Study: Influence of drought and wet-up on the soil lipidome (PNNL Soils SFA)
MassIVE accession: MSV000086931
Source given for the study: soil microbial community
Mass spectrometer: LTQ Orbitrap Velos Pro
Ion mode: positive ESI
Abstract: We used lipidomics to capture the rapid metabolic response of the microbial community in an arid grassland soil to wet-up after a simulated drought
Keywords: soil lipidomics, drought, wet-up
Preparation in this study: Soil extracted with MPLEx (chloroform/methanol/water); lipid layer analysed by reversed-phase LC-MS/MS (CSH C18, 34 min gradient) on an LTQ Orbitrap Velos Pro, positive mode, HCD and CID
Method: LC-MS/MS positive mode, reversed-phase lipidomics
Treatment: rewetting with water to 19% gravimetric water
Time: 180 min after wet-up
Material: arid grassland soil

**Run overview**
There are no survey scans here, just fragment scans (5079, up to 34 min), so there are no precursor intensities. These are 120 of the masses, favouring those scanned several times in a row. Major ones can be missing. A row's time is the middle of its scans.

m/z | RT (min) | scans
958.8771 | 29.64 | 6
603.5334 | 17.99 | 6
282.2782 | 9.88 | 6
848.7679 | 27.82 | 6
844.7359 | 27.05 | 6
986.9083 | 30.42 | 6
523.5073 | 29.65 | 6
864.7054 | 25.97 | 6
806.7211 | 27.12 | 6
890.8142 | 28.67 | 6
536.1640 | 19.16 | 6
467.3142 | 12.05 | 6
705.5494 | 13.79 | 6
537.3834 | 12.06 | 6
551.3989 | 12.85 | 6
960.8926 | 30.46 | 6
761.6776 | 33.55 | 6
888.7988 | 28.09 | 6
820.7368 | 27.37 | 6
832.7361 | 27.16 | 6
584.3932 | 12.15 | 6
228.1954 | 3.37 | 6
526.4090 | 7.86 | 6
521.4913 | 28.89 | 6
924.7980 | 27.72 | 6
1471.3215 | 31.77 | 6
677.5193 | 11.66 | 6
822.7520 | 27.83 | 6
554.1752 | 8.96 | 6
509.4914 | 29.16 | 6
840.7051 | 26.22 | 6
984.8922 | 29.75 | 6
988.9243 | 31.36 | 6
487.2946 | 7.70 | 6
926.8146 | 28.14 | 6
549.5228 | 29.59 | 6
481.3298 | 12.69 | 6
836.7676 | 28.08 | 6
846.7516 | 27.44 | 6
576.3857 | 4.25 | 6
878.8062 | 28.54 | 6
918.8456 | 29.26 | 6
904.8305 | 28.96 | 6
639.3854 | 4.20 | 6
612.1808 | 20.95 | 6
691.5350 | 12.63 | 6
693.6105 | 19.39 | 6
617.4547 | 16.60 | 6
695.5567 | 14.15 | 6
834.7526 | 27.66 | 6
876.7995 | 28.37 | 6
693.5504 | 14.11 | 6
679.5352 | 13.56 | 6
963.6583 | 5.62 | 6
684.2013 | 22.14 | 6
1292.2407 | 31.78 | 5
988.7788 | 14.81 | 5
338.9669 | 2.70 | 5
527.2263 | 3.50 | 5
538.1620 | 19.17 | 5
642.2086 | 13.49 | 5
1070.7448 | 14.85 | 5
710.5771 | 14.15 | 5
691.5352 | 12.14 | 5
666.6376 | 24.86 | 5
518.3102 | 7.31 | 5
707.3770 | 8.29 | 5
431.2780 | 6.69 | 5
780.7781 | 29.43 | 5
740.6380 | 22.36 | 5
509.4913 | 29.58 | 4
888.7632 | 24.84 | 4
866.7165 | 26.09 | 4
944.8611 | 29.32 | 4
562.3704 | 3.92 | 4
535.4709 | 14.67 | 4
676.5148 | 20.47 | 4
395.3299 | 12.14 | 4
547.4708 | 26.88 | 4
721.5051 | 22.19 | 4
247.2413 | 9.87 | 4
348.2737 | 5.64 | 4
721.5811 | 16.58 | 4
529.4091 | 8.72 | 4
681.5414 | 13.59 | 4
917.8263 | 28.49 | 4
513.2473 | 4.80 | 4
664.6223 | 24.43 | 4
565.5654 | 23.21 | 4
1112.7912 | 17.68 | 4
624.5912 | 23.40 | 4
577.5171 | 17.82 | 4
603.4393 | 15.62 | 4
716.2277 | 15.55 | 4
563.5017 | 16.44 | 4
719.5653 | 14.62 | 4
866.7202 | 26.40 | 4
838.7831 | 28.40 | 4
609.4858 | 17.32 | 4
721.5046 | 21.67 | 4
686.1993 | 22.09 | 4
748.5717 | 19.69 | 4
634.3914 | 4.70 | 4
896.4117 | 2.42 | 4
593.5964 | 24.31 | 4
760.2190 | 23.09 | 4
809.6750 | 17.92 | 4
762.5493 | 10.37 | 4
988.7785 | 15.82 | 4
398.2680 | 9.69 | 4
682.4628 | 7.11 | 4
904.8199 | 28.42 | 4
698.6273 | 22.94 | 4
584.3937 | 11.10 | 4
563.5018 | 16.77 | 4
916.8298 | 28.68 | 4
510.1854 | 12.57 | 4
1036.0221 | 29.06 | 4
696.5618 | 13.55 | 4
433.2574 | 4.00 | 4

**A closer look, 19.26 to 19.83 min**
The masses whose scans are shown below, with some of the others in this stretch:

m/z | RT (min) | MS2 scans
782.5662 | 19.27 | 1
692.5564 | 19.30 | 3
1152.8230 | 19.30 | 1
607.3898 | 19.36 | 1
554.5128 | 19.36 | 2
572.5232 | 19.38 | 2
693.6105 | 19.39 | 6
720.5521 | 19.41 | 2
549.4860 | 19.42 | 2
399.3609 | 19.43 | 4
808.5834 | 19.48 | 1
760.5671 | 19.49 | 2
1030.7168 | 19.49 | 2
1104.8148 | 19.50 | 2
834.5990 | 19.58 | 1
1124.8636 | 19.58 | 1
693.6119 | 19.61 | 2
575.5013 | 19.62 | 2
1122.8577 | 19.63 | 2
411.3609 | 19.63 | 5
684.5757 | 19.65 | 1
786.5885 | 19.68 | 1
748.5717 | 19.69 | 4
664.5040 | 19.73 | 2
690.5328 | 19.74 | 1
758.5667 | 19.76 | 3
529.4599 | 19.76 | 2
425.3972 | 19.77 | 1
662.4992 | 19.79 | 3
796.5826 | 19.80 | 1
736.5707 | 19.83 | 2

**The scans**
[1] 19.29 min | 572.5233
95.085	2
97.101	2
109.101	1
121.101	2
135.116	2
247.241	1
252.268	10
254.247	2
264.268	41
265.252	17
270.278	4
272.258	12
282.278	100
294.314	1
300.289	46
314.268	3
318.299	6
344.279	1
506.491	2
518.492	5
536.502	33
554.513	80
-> A weak lead: Cer 34:0;O4, C34H69NO5, [M+H]+. (p = 0.56).
Peak assignments:
  252.268: C17H34N+
  264.268: C18H34N+
  265.252: C18H33O+
  272.258: C16H34NO2+
  282.278: C18H36NO+
  300.289: C18H38NO2+
  318.299: C18H40NO3+
  518.492: C34H64NO2+ (loss of 3 H2O)
  536.502: C34H66NO3+ (loss of 2 H2O)
  554.513: C34H68NO4+ (loss of H2O)

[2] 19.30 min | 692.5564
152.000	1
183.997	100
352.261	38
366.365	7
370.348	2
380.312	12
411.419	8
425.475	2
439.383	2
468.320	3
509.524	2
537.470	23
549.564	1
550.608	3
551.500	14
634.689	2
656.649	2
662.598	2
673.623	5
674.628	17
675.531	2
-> Tentative composition C38H79NO7P+. A better scan would help confirm this. Much of the strong signal is not assigned to this ion.

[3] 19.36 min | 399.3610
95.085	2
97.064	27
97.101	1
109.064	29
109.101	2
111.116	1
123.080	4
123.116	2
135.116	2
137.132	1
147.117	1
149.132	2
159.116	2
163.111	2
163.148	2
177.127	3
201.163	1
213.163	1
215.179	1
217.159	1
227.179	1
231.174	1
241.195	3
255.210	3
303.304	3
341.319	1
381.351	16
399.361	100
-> Tentatively campest-4-en-3-one, CC(C)C(C)CCC(C)C1CCC2C3CCC4=CC(=O)CCC4(C)C3CCC12C (C28H46O, [M+H]+). (p = 0.67).
Ranked candidates for C28H46O [M+H]+:
  campest-4-en-3-one, CC(C)C(C)CCC(C)C1CCC2C3CCC4=CC(=O)CCC4(C)C3CCC12C, p=0.67
  CCC(C)CCCC(C)C1CCC2C3CCC4=CC(=O)CCC4(C)C3CCC12C, p=0.03
  not listed, p=0.30
Peak assignments:
  95.085: C7H11+
  97.064: C6H9O+
  97.101: C7H13+
  109.064: C7H9O+
  109.101: C8H13+
  111.116: C8H15+
  123.080: C8H11O+
  123.116: C9H15+
  135.116: C10H15+
  137.132: C10H17+
  147.117: C11H15+
  149.132: C11H17+
  159.116: C12H15+
  163.111: C11H15O+
  163.148: C12H19+
  177.127: C12H17O+
  201.163: C15H21+ (loss of C13H26O)
  213.163: C16H21+ (loss of C12H26O)
  215.179: C16H23+ (loss of C12H24O)
  217.159: C15H21O+ (loss of C13H26)
  227.179: C17H23+ (loss of C11H24O)
  231.174: C16H23O+ (loss of C12H24)
  241.195: C18H25+ (loss of C10H22O)
  255.210: C19H27+ (loss of C9H20O)
  303.304: C22H39+ (loss of C6H8O)
  341.319: C25H41+ (loss of C3H6O)
  381.351: C28H45+ (loss of H2O)
  399.361: C28H47O+ precursor

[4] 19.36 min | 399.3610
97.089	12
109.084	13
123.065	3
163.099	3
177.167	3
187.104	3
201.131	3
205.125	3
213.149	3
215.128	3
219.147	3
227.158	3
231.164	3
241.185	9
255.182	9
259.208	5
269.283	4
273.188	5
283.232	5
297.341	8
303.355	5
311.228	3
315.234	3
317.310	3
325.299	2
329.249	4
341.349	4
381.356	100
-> Tentative composition C28H47O+.

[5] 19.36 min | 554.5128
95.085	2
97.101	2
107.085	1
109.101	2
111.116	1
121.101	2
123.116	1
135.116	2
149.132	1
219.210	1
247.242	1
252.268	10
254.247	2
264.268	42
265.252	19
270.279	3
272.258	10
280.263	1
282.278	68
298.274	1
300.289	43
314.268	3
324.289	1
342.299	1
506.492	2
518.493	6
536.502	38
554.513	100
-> Appears at about the same time as scan 1, and together they fit one molecule, C34H69NO5, as [M+H]+ there and [M+H-H2O]+ here. Without that clue: Probably Cer 34:1;O3, C34H67NO4, as [M+H]+. (p = 0.76).
Peak assignments:
  252.268: C17H34N+
  264.268: C18H34N+
  265.252: C18H33O+
  270.279: C17H36NO+
  272.258: C16H34NO2+
  282.278: C18H36NO+
  300.289: C18H38NO2+
  518.493: C34H64NO2+ (loss of 2 H2O)
  536.502: C34H66NO3+ (loss of H2O)
  554.513: C34H68NO4+ precursor

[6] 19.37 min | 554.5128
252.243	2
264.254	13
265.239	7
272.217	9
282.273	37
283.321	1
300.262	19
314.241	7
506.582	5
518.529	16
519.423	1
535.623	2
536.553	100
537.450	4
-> Elutes with scan 1, and the two masses fit one molecule, C34H69NO5, as [M+H]+ there and [M+H-H2O]+ here. The ion is then C34H68NO4+.

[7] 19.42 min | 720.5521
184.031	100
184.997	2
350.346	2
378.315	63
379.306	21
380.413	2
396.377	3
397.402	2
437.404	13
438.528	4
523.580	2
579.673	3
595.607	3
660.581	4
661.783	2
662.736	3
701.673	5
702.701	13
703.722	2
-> Tentative composition C39H79NO8P+. (p = 0.81).
Peak assignments:
  378.315: C27H40N+

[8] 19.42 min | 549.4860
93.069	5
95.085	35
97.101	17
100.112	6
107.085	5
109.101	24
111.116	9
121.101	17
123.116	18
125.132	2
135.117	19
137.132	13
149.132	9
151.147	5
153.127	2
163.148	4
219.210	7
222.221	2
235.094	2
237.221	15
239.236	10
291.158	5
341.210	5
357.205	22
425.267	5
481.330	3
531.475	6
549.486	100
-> Tentative composition C35H65O4+. This spectrum alone may not be enough to confirm it. (p = 0.65).
Peak assignments:
  93.069: C7H9+
  95.085: C7H11+
  97.101: C7H13+
  107.085: C8H11+
  109.101: C8H13+
  111.116: C8H15+
  121.101: C9H13+
  123.116: C9H15+
  125.132: C9H17+
  135.117: C10H15+
  137.132: C10H17+
  149.132: C11H17+
  151.147: C11H19+
  153.127: C10H17O+
  163.148: C12H19+
  219.210: C16H27+
  237.221: C16H29O+
  239.236: C16H31O+
  531.475: C35H63O3+ (loss of H2O)
  549.486: C35H65O4+ precursor

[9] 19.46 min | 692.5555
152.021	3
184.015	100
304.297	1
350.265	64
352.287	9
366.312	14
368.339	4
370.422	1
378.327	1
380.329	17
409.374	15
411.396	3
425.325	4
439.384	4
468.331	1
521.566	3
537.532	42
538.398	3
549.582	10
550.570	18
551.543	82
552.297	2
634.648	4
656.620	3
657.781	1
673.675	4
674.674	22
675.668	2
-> A weak lead: PE O-33:0, C38H78NO7P, [M+H]+.

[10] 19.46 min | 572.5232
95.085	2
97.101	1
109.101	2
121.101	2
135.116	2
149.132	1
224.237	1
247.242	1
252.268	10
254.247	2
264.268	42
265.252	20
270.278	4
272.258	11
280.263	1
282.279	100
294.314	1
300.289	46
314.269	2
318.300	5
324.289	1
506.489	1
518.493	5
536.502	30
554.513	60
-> A weak lead: Cer 34:0;O4, C34H69NO5, [M+H]+. (p = 0.56).
Peak assignments:
  252.268: C17H34N+
  264.268: C18H34N+
  265.252: C18H33O+
  272.258: C16H34NO2+
  282.279: C18H36NO+
  300.289: C18H38NO2+
  318.300: C18H40NO3+
  518.493: C34H64NO2+ (loss of 3 H2O)
  536.502: C34H66NO3+ (loss of 2 H2O)
  554.513: C34H68NO4+ (loss of H2O)

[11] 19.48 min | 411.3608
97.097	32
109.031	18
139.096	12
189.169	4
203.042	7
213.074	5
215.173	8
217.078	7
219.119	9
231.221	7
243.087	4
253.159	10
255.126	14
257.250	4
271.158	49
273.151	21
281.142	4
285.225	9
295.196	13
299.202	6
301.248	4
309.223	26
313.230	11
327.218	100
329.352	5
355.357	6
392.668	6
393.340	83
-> The ion is C29H47O+. A better scan would help confirm this. Much of the strong signal is not assigned to this ion.

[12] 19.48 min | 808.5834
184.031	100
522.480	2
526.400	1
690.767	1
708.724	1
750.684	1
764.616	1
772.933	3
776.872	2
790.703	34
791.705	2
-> Probably PC 38:5, C46H82NO8P, as [M+H]+. (p = 0.78)

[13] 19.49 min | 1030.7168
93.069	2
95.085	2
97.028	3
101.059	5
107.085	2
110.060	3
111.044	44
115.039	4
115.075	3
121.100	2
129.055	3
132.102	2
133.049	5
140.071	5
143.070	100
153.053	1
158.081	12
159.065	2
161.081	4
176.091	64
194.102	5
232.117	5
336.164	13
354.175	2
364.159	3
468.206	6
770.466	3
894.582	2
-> Small ions: 158.081 C7H12NO3+, 143.070 C7H11O3+, 140.071 C7H10NO2+, 111.044 C6H7O2+, 101.059 C5H9O2+. No formula scored well. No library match.

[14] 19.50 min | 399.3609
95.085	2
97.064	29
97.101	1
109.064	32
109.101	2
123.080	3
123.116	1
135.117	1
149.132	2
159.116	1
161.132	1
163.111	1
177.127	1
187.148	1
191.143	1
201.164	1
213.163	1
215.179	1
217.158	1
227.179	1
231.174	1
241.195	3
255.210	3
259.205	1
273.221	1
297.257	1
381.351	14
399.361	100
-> Tentatively campest-4-en-3-one, CC(C)C(C)CCC(C)C1CCC2C3CCC4=CC(=O)CCC4(C)C3CCC12C (C28H46O, [M+H]+). (p = 0.68).
Ranked candidates for C28H46O [M+H]+:
  campest-4-en-3-one, CC(C)C(C)CCC(C)C1CCC2C3CCC4=CC(=O)CCC4(C)C3CCC12C, p=0.68
  CCC(C)CCCC(C)C1CCC2C3CCC4=CC(=O)CCC4(C)C3CCC12C, p=0.03
  not listed, p=0.29
Peak assignments:
  95.085: C7H11+
  97.064: C6H9O+
  109.064: C7H9O+
  109.101: C8H13+
  123.080: C8H11O+
  149.132: C11H17+
  159.116: C12H15+
  163.111: C11H15O+
  177.127: C12H17O+
  213.163: C16H21+ (loss of C12H26O)
  215.179: C16H23+ (loss of C12H24O)
  241.195: C18H25+ (loss of C10H22O)
  255.210: C19H27+ (loss of C9H20O)
  273.221: C19H29O+ (loss of C9H18)
  381.351: C28H45+ (loss of H2O)
  399.361: C28H47O+ precursor

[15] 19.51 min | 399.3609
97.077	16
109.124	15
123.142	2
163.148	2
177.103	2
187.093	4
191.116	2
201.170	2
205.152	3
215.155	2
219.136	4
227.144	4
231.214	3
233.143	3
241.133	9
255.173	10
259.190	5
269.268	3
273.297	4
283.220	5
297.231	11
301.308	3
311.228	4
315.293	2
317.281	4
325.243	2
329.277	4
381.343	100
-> Tentative composition C28H47O+. Much of the strong signal is not assigned to this ion.

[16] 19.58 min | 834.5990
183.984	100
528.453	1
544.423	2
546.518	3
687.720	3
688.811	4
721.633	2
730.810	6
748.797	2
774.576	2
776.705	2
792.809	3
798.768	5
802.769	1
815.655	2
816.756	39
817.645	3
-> Tentative composition C48H85NO8P+. A better scan would help confirm this. Much of the strong signal is not assigned to this ion.

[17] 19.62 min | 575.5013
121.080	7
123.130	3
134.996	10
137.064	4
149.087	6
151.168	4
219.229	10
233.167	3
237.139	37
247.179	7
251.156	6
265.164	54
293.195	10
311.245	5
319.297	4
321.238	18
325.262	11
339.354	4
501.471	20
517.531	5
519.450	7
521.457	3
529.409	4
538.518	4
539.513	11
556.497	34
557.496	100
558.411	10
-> Tentative composition C37H67O4+.

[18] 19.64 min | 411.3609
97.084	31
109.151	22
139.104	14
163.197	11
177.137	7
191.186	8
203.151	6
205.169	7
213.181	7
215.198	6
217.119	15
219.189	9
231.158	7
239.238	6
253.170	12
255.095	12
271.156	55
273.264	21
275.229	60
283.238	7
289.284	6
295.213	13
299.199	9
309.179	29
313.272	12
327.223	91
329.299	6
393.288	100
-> The ion is C29H47O+. A better scan would help confirm this. Much of the strong signal is not assigned to this ion.

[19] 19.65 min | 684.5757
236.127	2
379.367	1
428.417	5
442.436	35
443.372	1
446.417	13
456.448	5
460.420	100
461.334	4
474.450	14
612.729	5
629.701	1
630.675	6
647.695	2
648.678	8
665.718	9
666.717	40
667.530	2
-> The ion is C40H78NO7+. A better scan would help confirm this.

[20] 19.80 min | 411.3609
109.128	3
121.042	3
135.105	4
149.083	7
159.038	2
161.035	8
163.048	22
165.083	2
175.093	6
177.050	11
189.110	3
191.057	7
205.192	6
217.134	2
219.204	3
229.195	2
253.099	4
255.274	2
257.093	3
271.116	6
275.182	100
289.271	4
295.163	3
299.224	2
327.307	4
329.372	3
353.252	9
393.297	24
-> The ion is C29H47O+. A better scan would help confirm this. Much of the strong signal is not assigned to this ion.

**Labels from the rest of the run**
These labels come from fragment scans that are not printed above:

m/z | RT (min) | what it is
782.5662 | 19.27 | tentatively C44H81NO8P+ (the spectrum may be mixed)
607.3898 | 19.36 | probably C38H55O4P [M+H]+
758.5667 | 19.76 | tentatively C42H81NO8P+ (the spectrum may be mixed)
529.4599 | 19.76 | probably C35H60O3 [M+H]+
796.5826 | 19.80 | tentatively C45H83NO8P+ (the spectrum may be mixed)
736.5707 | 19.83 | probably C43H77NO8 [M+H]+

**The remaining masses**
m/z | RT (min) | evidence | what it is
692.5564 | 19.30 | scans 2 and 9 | tentatively PE O-33:0, C38H78NO7P [M+H]+
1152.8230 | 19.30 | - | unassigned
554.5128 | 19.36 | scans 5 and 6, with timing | likely Cer 34:1;O3, C34H67NO4 [M+H]+, though it may just be [M+H-H2O]+ of the molecule that gives 572.5232 (tentatively Cer 34:0;O4)
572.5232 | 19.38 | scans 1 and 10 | tentatively Cer 34:0;O4, C34H69NO5 [M+H]+
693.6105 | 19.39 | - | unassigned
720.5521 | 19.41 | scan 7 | tentatively C39H79NO8P+
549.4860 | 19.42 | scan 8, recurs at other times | tentatively C35H65O4+ (perhaps background, or a peak's tail)
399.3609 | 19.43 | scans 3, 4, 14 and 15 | tentatively campest-4-en-3-one, C28H46O [M+H]+
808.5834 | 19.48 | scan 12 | likely PC 38:5, C46H82NO8P [M+H]+
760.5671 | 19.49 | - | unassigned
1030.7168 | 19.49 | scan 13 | unassigned
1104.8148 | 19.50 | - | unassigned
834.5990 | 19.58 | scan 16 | tentatively C48H85NO8P+ (the spectrum may be mixed)
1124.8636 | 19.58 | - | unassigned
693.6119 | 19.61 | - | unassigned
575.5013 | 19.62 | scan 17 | tentatively C37H67O4+
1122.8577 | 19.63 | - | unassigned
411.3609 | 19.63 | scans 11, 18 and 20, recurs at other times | probably C29H47O+ (the spectrum may be mixed) (perhaps background, or a peak's tail)
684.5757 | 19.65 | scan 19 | probably C40H78NO7+
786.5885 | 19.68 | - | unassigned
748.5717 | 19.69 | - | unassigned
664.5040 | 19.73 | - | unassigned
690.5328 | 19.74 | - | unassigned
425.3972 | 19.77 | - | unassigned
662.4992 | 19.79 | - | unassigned